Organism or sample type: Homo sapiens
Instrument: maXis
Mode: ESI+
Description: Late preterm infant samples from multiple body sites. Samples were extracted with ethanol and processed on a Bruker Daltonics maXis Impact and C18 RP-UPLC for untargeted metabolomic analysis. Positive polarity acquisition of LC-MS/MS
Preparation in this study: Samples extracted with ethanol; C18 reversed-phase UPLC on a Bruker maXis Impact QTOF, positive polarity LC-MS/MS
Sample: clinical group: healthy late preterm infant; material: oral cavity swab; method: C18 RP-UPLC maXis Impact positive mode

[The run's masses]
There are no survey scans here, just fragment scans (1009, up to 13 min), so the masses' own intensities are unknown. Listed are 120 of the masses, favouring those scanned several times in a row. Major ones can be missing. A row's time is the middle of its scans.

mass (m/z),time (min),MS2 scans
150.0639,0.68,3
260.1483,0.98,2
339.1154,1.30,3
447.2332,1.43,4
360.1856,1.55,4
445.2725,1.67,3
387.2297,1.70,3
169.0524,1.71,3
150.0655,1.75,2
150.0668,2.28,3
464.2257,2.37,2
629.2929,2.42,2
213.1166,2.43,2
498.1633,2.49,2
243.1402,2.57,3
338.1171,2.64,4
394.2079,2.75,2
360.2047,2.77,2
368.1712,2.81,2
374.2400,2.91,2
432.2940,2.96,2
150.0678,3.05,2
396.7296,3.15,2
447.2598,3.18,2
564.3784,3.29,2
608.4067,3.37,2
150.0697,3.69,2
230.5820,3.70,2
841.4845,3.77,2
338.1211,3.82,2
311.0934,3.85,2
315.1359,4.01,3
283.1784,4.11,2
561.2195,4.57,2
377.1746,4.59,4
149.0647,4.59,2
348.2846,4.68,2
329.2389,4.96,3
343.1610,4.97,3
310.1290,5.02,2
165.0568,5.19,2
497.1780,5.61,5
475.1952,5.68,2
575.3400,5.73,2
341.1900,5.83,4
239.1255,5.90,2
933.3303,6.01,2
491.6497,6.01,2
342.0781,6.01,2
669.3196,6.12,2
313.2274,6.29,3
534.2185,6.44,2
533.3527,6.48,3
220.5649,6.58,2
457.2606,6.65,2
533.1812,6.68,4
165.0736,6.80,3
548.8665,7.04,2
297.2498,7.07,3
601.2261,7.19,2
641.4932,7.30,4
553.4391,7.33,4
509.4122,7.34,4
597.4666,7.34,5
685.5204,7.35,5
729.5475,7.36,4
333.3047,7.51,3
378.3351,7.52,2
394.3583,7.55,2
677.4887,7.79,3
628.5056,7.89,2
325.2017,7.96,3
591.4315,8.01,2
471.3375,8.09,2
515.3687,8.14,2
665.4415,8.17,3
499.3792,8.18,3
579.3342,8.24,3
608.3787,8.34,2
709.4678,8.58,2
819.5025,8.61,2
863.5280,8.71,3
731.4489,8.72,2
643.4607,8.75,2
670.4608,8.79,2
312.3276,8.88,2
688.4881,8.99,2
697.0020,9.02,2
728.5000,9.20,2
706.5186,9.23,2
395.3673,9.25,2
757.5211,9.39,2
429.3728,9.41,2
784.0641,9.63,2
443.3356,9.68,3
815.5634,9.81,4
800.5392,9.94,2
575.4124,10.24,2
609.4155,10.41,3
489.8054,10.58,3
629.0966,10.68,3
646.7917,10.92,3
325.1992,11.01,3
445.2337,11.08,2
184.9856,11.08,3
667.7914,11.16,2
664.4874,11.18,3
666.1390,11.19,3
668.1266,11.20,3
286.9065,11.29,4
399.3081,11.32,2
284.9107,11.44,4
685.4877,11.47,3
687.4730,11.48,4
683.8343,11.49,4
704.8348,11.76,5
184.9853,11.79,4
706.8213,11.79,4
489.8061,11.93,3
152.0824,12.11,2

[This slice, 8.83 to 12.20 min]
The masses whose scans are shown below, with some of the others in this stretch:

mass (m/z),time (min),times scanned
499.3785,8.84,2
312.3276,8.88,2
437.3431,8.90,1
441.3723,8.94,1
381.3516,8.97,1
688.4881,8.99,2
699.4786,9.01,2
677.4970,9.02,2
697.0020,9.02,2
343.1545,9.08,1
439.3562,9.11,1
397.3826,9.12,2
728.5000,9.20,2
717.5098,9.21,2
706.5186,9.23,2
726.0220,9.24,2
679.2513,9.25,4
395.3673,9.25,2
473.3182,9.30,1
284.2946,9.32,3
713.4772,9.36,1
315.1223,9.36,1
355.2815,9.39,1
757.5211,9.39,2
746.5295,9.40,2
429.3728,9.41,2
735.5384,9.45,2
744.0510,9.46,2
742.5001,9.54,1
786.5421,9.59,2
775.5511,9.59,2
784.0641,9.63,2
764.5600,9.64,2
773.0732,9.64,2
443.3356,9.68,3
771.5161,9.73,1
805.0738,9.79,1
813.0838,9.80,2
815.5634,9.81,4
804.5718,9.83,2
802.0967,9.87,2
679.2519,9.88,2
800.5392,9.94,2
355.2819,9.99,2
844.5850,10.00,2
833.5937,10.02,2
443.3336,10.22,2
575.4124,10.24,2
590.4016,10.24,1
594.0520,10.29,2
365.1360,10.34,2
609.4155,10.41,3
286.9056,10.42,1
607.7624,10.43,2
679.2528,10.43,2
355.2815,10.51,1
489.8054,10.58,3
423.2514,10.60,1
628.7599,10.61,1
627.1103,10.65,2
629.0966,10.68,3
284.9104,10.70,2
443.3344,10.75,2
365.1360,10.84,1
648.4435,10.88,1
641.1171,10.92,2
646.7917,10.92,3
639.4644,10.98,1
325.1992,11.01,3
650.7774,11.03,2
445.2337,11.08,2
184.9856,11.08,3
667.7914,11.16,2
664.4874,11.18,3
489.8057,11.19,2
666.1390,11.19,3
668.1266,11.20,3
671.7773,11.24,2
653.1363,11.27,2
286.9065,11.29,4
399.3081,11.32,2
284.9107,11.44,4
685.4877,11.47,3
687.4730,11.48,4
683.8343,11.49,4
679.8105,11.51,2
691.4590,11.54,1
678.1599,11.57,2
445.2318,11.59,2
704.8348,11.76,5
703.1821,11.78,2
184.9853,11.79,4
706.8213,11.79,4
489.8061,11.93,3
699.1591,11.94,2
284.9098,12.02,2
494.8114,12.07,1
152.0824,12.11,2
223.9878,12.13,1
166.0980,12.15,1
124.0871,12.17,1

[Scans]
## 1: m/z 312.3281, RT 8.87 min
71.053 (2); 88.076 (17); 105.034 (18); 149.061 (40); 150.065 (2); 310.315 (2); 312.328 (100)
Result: Ion formula C20H42NO+; adduct and structure open. This scan alone may not settle the call.

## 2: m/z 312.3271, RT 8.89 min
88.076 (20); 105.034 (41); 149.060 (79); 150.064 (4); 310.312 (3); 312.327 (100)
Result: Ion formula C20H42NO+; adduct and structure open. This scan alone may not settle the call.

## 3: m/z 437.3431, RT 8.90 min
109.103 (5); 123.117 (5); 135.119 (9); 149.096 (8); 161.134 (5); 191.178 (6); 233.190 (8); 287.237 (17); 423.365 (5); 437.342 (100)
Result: Ion formula C30H45O2+; adduct and structure open.
Candidates for C30H44O2 [M+H]+, with the chance of each:
- CC1CCC2(C)CCC3(C)C(=CC(=O)C4C5(C)C=CC(=O)C(C)(C)C5CCC43C)C2C1C (in silico) 0.12
- CC1(C)CCC2(C)CCC3(C)C(=CC(=O)C4C5(C)C=CC(=O)C(C)(C)C5CCC43C)C2C1 (in silico) 0.09
- something else 0.79
Fragment ions:
- 437.342 C30H45O2+ (precursor)
- 287.237 C20H31O+
- 233.190 C16H25O+
- 191.178 C14H23+
- 161.134 C12H17+
- 149.096 C10H13O+
- 135.119 C10H15+
- 123.117 C9H15+
- 109.103 C8H13+

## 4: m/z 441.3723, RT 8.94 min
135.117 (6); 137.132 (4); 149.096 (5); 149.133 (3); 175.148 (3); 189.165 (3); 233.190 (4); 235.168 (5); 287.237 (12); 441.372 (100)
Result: Level 3: C30H48O2 | [M+H]+ | 11-oxo-alpha-amyrin or isomer | C12=CC(=O)C3C4(C)CCC(O)C(C)(C)C4CCC3(C)C1(C)CCC1(C)CCC(C)C(C)C21.
Fragment ions:
- 441.372 C30H49O2+ (precursor)
- 287.237 C20H31O+
- 235.168 C15H23O2+
- 233.190 C16H25O+
- 189.165 C14H21+
- 175.148 C13H19+
- 149.133 C11H17+
- 149.096 C10H13O+
- 137.132 C10H17+
- 135.117 C10H15+

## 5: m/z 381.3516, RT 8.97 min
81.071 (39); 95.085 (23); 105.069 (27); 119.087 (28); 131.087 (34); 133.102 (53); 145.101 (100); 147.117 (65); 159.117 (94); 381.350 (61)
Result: Ion formula C28H45+; adduct and structure open.
Fragment ions:
- 381.350 C28H45+ (precursor)
- 159.117 C12H15+
- 147.117 C11H15+
- 145.101 C11H13+
- 133.102 C10H13+
- 131.087 C10H11+
- 119.087 C9H11+
- 105.069 C8H9+
- 95.085 C7H11+
- 81.071 C6H9+

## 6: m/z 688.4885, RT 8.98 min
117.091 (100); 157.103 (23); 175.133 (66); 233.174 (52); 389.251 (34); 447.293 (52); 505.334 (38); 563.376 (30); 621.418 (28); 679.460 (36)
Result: Ranked ion formulas (unconfirmed): C37H71NO8P+ 0.12. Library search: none.

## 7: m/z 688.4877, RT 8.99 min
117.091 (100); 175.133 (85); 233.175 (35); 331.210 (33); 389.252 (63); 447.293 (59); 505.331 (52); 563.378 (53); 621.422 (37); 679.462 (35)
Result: Ranked ion formulas (unconfirmed): C37H71NO8P+ 0.15. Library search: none.

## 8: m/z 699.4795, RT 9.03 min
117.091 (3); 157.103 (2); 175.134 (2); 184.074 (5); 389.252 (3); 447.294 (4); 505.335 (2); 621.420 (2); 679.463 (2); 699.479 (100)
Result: Tentatively the lipid PC 30:4 (C38H68NO8P, [M+H]+). The selected precursor is its M+1 isotope peak.

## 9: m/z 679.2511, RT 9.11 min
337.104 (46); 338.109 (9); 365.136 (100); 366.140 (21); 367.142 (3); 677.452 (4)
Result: Ranked ion formulas (unconfirmed): C40H39O10+ 0.09. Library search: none.

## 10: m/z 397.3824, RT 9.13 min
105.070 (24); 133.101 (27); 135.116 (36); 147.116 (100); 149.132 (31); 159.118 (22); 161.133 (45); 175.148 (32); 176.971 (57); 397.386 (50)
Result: Ion formula C29H49+; adduct and structure open.
Fragment ions:
- 397.386 C29H49+ (precursor)
- 175.148 C13H19+
- 161.133 C12H17+
- 159.118 C12H15+
- 149.132 C11H17+
- 147.116 C11H15+
- 135.116 C10H15+
- 133.101 C10H13+
- 105.070 C8H9+

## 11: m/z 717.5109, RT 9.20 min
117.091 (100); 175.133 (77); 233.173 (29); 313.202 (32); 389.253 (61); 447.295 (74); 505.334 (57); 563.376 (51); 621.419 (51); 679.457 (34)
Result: Ranked ion formulas (unconfirmed): C46H69O6+ 0.18. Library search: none.

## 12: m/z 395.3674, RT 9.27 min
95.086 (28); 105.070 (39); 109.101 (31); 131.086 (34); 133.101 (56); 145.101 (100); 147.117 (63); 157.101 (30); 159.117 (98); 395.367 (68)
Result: C29H47+; most likely C29H50O2 as [M+H-2H2O]+. No structure assigned.
Fragment ions:
- 395.367 C29H47+ (precursor)
- 159.117 C12H15+
- 157.101 C12H13+
- 147.117 C11H15+
- 145.101 C11H13+
- 133.101 C10H13+
- 131.086 C10H11+
- 109.101 C8H13+
- 105.070 C8H9+
- 95.086 C7H11+

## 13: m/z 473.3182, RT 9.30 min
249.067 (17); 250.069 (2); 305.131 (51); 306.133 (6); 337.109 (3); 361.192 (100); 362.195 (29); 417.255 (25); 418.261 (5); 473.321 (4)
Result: C29H46O3P+; most likely C29H45O3P as [M+H]+. No structure assigned. Likely class: Benzene and substituted derivatives.
Candidates for C29H45O3P [M+H]+, with the chance of each:
- CC(C)(C)c1ccc(OP(C)(=O)Oc2ccc(C(C)(C)C)cc2C(C)(C)C)c(C(C)(C)C)c1 0.25
- bis(2,4-ditert-butylphenyl) methyl phosphite, COP(Oc1ccc(C(C)(C)C)cc1C(C)(C)C)Oc1ccc(C(C)(C)C)cc1C(C)(C)C 0.14
- Cc1cc(C(C)(C)C)c(OP(O)Oc2ccc(C(C)(C)C)cc2C(C)(C)C)c(C(C)(C)C)c1 0.11
- something else 0.50
Fragment ions:
- 473.321 C29H46O3P+ (precursor)
- 417.255 C25H38O3P+
- 361.192 C21H30O3P+
- 305.131 C17H22O3P+
- 249.067 C13H14O3P+

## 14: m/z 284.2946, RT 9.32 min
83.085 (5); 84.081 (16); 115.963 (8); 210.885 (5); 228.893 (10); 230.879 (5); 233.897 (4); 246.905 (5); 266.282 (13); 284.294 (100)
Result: C18H38NO+; most likely C18H37NO as [M+H]+. No structure assigned.

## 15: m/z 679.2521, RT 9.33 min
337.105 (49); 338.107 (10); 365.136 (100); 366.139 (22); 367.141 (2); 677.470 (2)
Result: Ranked ion formulas (unconfirmed): C40H39O10+ 0.10. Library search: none.

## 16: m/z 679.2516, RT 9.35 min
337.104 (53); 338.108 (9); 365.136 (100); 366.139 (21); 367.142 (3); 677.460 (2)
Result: Ranked ion formulas (unconfirmed): C40H39O10+ 0.12. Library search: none.

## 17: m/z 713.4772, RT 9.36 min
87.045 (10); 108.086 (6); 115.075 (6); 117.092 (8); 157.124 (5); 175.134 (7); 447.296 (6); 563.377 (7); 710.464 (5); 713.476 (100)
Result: Fragments with one fitting formula: 157.124 C9H17O2+, 87.045 C4H7O2+. No confident formula. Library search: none.

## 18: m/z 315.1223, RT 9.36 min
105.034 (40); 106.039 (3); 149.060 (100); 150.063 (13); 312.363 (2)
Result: Likely Diethylene glycol dibenzoate, O=C(OCCOCCOC(=O)c1ccccc1)c1ccccc1 or a close isomer (C18H18O5, [M+H]+).
Candidates for C18H18O5 [M+H]+, with the chance of each:
- Diethylene glycol dibenzoate, O=C(OCCOCCOC(=O)c1ccccc1)c1ccccc1 0.42
- something else 0.58
Fragment ions:
- 149.060 C9H9O2+
- 105.034 C7H5O+

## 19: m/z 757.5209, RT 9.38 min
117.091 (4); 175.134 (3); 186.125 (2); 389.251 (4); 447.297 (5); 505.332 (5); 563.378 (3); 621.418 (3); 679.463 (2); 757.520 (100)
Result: Best ion formula, uncertain: C42H75N2NaO6P+. Another ion of the same compound would help confirm this.
Fragment ions:
- 757.520 C42H75N2NaO6P+ (precursor)
- 186.125 C11H17NNa+
- 175.134 C9H19O3+
- 117.091 C6H13O2+

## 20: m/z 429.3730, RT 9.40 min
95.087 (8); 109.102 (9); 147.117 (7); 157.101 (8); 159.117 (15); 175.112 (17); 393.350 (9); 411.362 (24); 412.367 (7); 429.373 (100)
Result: Tentatively CCC(CCC(C)C1CCC2C3C(=O)C=C4CC(O)CCC4(C)C3CCC12C)C(C)C or a related isomer (C29H48O2, [M+H]+).
Candidates for C29H48O2 [M+H]+, with the chance of each:
- CCC(CCC(C)C1CCC2C3C(=O)C=C4CC(O)CCC4(C)C3CCC12C)C(C)C 0.24
- 6alpha-hydroxystigmast-4-en-3-one, CCC(CCC(C)C1CCC2C3CC(O)C4=CC(=O)CCC4(C)C3CCC12C)C(C)C 0.10
- CCC(CCC(C)C1CCC2C3C(C=O)=C4CC(O)CCC4(C)C3CCC12C)C(C)C 0.05
- something else 0.61
Fragment ions:
- 429.373 C29H49O2+ (precursor)
- 411.362 C29H47O+
- 393.350 C29H45+
- 175.112 C12H15O+
- 159.117 C12H15+
- 157.101 C12H13+
- 147.117 C11H15+
- 109.102 C8H13+
- 95.087 C7H11+

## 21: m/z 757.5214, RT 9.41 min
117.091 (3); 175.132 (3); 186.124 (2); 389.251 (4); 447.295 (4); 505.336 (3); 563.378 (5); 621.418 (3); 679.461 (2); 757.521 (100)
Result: Best ion formula, uncertain: C42H75N2NaO6P+. Another ion of the same compound would help confirm this.
Fragment ions:
- 757.521 C42H75N2NaO6P+ (precursor)
- 186.124 C11H17NNa+
- 175.132 C9H19O3+
- 117.091 C6H13O2+

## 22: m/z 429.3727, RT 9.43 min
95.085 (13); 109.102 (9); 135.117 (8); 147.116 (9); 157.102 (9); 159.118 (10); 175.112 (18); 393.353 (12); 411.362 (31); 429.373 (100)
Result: Tentatively CCC(CCC(C)C1CCC2C3C(=O)C=C4CC(O)CCC4(C)C3CCC12C)C(C)C or a related isomer (C29H48O2, [M+H]+).
Candidates for C29H48O2 [M+H]+, with the chance of each:
- CCC(CCC(C)C1CCC2C3C(=O)C=C4CC(O)CCC4(C)C3CCC12C)C(C)C 0.24
- 6alpha-hydroxystigmast-4-en-3-one, CCC(CCC(C)C1CCC2C3CC(O)C4=CC(=O)CCC4(C)C3CCC12C)C(C)C 0.10
- CCC(CCC(C)C1CCC2C3C(C=O)=C4CC(O)CCC4(C)C3CCC12C)C(C)C 0.05
- something else 0.61
Fragment ions:
- 429.373 C29H49O2+ (precursor)
- 411.362 C29H47O+
- 393.353 C29H45+
- 175.112 C12H15O+
- 159.118 C12H15+
- 157.102 C12H13+
- 147.116 C11H15+
- 135.117 C10H15+
- 109.102 C8H13+
- 95.085 C7H11+

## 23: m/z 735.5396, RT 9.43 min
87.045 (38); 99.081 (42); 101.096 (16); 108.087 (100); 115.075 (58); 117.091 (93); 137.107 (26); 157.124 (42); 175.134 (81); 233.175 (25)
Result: Best ion formula, uncertain: C42H76N2O6P+. This scan alone may not settle the call.
Fragment ions:
- 175.134 C9H19O3+
- 157.124 C9H17O2+
- 137.107 C8H13N2+
- 117.091 C6H13O2+
- 115.075 C6H11O2+
- 101.096 C6H13O+
- 99.081 C6H11O+
- 87.045 C4H7O2+

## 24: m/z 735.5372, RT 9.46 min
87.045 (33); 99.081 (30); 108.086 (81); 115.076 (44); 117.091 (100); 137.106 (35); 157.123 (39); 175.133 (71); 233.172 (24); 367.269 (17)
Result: Best ion formula, uncertain: C42H76N2O6P+. This scan alone may not settle the call.
Fragment ions:
- 367.269 C17H40N2O4P+
- 175.133 C9H19O3+
- 157.123 C9H17O2+
- 117.091 C6H13O2+
- 115.076 C6H11O2+
- 99.081 C6H11O+
- 87.045 C4H7O2+

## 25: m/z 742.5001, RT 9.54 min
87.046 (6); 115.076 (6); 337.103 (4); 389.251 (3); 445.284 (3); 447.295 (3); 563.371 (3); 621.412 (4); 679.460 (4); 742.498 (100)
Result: Fragments with one fitting formula: 87.046 C4H7O2+. Ranked ion formulas (unconfirmed): C38H74NNaO9P+ 0.09. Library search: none.

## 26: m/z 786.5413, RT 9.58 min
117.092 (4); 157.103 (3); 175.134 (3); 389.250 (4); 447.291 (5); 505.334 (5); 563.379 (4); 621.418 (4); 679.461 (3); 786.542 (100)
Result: Likely the lipid PC O-36:6 (C44H78NO7P, [M+Na]+). Another ion of the same compound would help confirm this.
Fragment ions:
- 786.542 C44H78NNaO7P+ (precursor)
- 175.134 C9H19O3+
- 157.103 C12H13+
- 117.092 C6H13O2+

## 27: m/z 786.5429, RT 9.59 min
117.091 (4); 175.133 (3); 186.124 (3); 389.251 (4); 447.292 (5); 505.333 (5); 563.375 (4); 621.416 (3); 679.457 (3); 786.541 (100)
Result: Likely the lipid PC O-36:6 (C44H78NO7P, [M+Na]+). Another ion of the same compound would help confirm this.
Fragment ions:
- 786.541 C44H78NNaO7P+ (precursor)
- 186.124 C11H17NNa+
- 175.133 C9H19O3+
- 117.091 C6H13O2+

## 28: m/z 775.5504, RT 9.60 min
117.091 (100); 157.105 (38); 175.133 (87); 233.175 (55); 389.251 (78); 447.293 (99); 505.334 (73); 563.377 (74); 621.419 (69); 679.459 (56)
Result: No confident formula. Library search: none.

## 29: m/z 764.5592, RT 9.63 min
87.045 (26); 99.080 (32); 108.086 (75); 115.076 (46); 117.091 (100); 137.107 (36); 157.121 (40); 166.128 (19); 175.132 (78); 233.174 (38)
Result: Comes out with scan 26, and the two masses fit one molecule, C44H78NO7P, as [M+Na]+ there and [M+H]+ here. So this ion is probably C44H79NO7P+.
Fragment ions:
- 233.174 C12H25O4+
- 175.132 C9H19O3+
- 157.121 C9H17O2+
- 117.091 C6H13O2+
- 115.076 C6H11O2+
- 99.080 C6H11O+
- 87.045 C4H7O2+

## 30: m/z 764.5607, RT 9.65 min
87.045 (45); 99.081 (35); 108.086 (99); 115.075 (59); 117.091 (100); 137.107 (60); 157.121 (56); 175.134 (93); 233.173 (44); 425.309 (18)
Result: Elutes with scan 26, and the two masses fit one molecule, C44H78NO7P, as [M+Na]+ there and [M+H]+ here. The ion is then C44H79NO7P+.
Fragment ions:
- 425.309 C28H41O3+
- 233.173 C12H25O4+
- 175.134 C9H19O3+
- 157.121 C9H17O2+
- 117.091 C6H13O2+
- 115.075 C6H11O2+
- 99.081 C6H11O+
- 87.045 C4H7O2+

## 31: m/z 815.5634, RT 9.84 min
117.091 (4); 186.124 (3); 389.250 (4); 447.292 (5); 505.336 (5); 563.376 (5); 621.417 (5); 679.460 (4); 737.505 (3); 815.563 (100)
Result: Best ion formula, uncertain: C46H81NaO8P+. Another ion of the same compound would help confirm this.
Fragment ions:
- 815.563 C46H81NaO8P+ (precursor)
- 737.505 C40H75NaO8P+
- 117.091 C6H13O2+

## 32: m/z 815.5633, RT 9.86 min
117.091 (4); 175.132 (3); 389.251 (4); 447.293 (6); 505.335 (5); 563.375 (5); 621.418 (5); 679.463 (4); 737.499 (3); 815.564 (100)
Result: Best ion formula, uncertain: C46H81NaO8P+. Another ion of the same compound would help confirm this.
Fragment ions:
- 815.564 C46H81NaO8P+ (precursor)
- 175.132 C9H19O3+
- 117.091 C6H13O2+

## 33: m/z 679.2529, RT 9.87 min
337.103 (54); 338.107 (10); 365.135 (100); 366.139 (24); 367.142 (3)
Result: Ranked ion formulas (unconfirmed): C40H39O10+ 0.16. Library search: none.

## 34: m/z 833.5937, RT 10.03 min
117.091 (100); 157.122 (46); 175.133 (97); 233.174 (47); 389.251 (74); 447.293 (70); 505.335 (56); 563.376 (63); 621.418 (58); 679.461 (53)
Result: No confident formula. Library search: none.

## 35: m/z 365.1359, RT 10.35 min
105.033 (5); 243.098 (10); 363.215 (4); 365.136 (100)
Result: Tentatively Di(propylene glycol) dibenzoate, CC(COCC(C)OC(=O)c1ccccc1)OC(=O)c1ccccc1 or a related isomer (C20H22O5, [M+Na]+).
Candidates for C20H22O5 [M+Na]+, with the chance of each:
- Di(propylene glycol) dibenzoate, CC(COCC(C)OC(=O)c1ccccc1)OC(=O)c1ccccc1 0.23
- [2-(benzoyloxymethyl)-2-(hydroxymethyl)butyl] benzoate, CCC(CO)(COC(=O)c1ccccc1)COC(=O)c1ccccc1 0.11
- 3-(3-benzoyloxypropoxy)propyl benzoate, O=C(OCCCOCCCOC(=O)c1ccccc1)c1ccccc1 0.07
- 1-(1-benzoyloxypropoxy)propyl benzoate, CCC(OC(=O)c1ccccc1)OC(CC)OC(=O)c1ccccc1 0.05
- 2-(2-benzoyloxypropoxy)propyl benzoate, CC(COC(=O)c1ccccc1)OCC(C)OC(=O)c1ccccc1 0.04
- something else 0.50
Fragment ions:
- 365.136 C20H22NaO5+ (precursor)
- 243.098 C13H16NaO3+
- 105.033 C7H5O+

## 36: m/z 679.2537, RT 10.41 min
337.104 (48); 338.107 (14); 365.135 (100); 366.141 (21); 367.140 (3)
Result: Ranked ion formulas (unconfirmed): C40H39O10+ 0.14. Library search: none.

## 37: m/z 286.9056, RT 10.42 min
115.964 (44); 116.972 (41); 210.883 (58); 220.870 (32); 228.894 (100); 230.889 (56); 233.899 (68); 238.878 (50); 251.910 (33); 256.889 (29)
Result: Reads as inorganic or metal-containing ion.

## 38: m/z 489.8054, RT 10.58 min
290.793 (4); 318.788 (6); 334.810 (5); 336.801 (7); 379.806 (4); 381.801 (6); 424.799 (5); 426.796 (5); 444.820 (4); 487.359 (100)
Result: Reads as inorganic or metal-containing ion.

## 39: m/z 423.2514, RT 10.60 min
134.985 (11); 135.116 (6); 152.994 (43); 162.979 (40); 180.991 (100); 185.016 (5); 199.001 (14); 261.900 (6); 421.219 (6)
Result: [M+H]+ of C20H39O7P; best candidate, uncertain: dibutyl 2-dibutoxyphosphorylbutanedioate, CCCCOC(=O)CC(C(=O)OCCCC)P(=O)(OCCCC)OCCCC. This scan alone may not settle the call.
Candidates for C20H39O7P [M+H]+, with the chance of each:
- dibutyl 2-dibutoxyphosphorylbutanedioate, CCCCOC(=O)CC(C(=O)OCCCC)P(=O)(OCCCC)OCCCC 0.58
- something else 0.42
Fragment ions:
- 180.991 C4H6O6P+
- 162.979 C4H4O5P+
- 152.994 C3H6O5P+
- 135.116 C10H15+
- 134.985 C3H4O4P+

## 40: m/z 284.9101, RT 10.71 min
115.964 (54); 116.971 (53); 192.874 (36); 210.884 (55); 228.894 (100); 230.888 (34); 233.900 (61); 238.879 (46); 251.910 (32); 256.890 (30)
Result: Reads as inorganic or metal-containing ion.

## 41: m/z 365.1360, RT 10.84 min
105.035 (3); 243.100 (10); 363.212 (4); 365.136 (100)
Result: Best ion formula, uncertain: C20H22NaO5+. This scan alone may not settle the call.
Fragment ions:
- 365.136 C20H22NaO5+ (precursor)
- 105.035 C7H5O+

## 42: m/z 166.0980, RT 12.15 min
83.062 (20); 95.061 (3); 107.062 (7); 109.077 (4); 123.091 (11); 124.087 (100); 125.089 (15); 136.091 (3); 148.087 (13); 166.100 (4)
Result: C8H12N3O+; most likely C8H11N3O as [M+H]+. No structure assigned.
Candidates for C8H11N3O [M+H]+, with the chance of each:
- N-(4,6-dimethylpyrimidin-2-yl)acetamide, CC(=O)Nc1nc(C)cc(C)n1 0.05
- N-(2,5-dimethylpyrimidin-4-yl)acetamide, CC(=O)Nc1nc(C)ncc1C (in silico) 0.05
- something else 0.90
Fragment ions:
- 148.087 C8H10N3+
- 124.087 C6H10N3+
- 123.091 C7H11N2+
- 109.077 C6H9N2+
- 107.062 C6H7N2+
- 83.062 C4H7N2+

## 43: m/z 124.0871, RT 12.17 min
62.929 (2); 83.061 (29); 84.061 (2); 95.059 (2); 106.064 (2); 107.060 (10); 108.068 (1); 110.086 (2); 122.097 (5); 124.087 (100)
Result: Ion formula C6H10N3+; adduct and structure open.
Fragment ions:
- 124.087 C6H10N3+ (precursor)
- 107.060 C6H7N2+
- 95.059 C5H7N2+
- 83.061 C4H7N2+

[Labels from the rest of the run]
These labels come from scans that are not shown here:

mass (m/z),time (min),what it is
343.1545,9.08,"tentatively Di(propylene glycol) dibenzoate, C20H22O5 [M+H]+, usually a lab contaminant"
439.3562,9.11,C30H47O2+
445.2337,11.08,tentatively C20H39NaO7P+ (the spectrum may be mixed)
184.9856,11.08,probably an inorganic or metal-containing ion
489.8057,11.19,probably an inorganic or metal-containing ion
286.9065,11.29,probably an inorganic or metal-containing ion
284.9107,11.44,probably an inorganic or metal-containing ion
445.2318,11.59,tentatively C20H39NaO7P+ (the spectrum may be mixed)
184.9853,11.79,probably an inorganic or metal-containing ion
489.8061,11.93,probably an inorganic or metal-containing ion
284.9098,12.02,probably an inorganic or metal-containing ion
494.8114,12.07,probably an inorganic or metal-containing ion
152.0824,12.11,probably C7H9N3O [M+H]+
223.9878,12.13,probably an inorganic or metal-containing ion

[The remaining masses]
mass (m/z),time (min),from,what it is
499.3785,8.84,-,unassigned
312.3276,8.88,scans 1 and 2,probably C20H42NO+
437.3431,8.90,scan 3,C30H45O2+
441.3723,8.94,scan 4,"tentatively 11-oxo-alpha-amyrin or an isomer, C30H48O2 [M+H]+"
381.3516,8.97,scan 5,C28H45+
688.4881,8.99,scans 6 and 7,unassigned
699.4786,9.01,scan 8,perhaps an isotope peak of C38H69NO8P+
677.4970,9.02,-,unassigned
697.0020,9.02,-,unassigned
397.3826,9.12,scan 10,C29H49+
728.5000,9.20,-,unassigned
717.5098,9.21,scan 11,unassigned
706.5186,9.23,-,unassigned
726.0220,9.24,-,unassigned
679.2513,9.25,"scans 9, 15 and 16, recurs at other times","unassigned (perhaps background, or a peak's tail)"
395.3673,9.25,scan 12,probably C29H50O2 [M+H-2H2O]+
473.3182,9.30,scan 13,probably C29H45O3P [M+H]+
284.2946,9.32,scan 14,probably C18H37NO [M+H]+
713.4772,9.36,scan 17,unassigned
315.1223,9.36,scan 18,"likely Diethylene glycol dibenzoate or an isomer, C18H18O5 [M+H]+, usually a lab contaminant"
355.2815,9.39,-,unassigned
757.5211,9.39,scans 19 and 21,tentatively C42H75N2NaO6P+
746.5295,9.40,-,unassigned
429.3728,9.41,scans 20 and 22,"tentatively CCC(CCC(C)C1CCC2C3C(=O)C=C4CC(O)CCC4(C)C3CCC12C)C(C)C or an isomer, C29H48O2 [M+H]+"
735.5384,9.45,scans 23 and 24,tentatively C42H76N2O6P+
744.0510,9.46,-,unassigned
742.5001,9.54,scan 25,unassigned
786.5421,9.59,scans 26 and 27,"likely PC O-36:6, C44H78NO7P [M+Na]+"
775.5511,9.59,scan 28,unassigned
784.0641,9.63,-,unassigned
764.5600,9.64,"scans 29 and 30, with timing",probably [M+H]+ of the molecule that gives 786.5421 (likely PC O-36:6)
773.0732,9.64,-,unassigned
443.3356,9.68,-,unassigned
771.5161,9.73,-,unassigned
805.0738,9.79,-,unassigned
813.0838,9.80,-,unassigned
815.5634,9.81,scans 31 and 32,tentatively C46H81NaO8P+
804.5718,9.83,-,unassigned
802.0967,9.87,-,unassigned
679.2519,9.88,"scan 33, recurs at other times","unassigned (perhaps background, or a peak's tail)"
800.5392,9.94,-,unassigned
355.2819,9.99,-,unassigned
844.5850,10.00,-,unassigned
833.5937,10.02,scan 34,unassigned
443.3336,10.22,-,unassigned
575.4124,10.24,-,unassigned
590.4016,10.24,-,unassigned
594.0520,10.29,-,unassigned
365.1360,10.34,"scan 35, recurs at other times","tentatively Di(propylene glycol) dibenzoate or an isomer, C20H22O5 [M+Na]+, usually a lab contaminant (perhaps background, or a peak's tail)"
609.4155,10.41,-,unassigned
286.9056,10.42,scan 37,probably an inorganic or metal-containing ion
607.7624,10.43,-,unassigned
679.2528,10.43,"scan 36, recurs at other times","unassigned (perhaps background, or a peak's tail)"
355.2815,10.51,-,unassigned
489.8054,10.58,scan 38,probably an inorganic or metal-containing ion
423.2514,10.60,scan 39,"tentatively dibutyl 2-dibutoxyphosphorylbutanedioate, C20H39O7P [M+H]+, usually a lab contaminant"
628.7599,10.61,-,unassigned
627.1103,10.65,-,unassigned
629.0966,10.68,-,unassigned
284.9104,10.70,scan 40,probably an inorganic or metal-containing ion
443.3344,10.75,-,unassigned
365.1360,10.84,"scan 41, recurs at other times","tentatively C20H22NaO5+ (perhaps background, or a peak's tail)"
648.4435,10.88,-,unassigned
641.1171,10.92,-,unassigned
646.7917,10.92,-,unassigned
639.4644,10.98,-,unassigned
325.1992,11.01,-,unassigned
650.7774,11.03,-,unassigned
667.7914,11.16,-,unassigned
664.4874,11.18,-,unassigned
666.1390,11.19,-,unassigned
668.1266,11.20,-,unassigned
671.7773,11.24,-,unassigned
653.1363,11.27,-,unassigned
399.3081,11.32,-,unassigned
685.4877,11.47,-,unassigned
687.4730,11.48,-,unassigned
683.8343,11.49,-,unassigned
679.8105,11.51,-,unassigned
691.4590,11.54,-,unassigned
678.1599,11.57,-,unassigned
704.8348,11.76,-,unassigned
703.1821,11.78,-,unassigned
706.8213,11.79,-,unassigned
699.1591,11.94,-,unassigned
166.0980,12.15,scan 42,probably C8H11N3O [M+H]+
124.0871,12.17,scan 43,C6H10N3+

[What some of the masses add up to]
- At 9.59 min, 2 masses probably come from one molecule, likely PC O-36:6 (C44H78NO7P): 786.5421 [M+Na]+ and 764.5600 [M+H]+.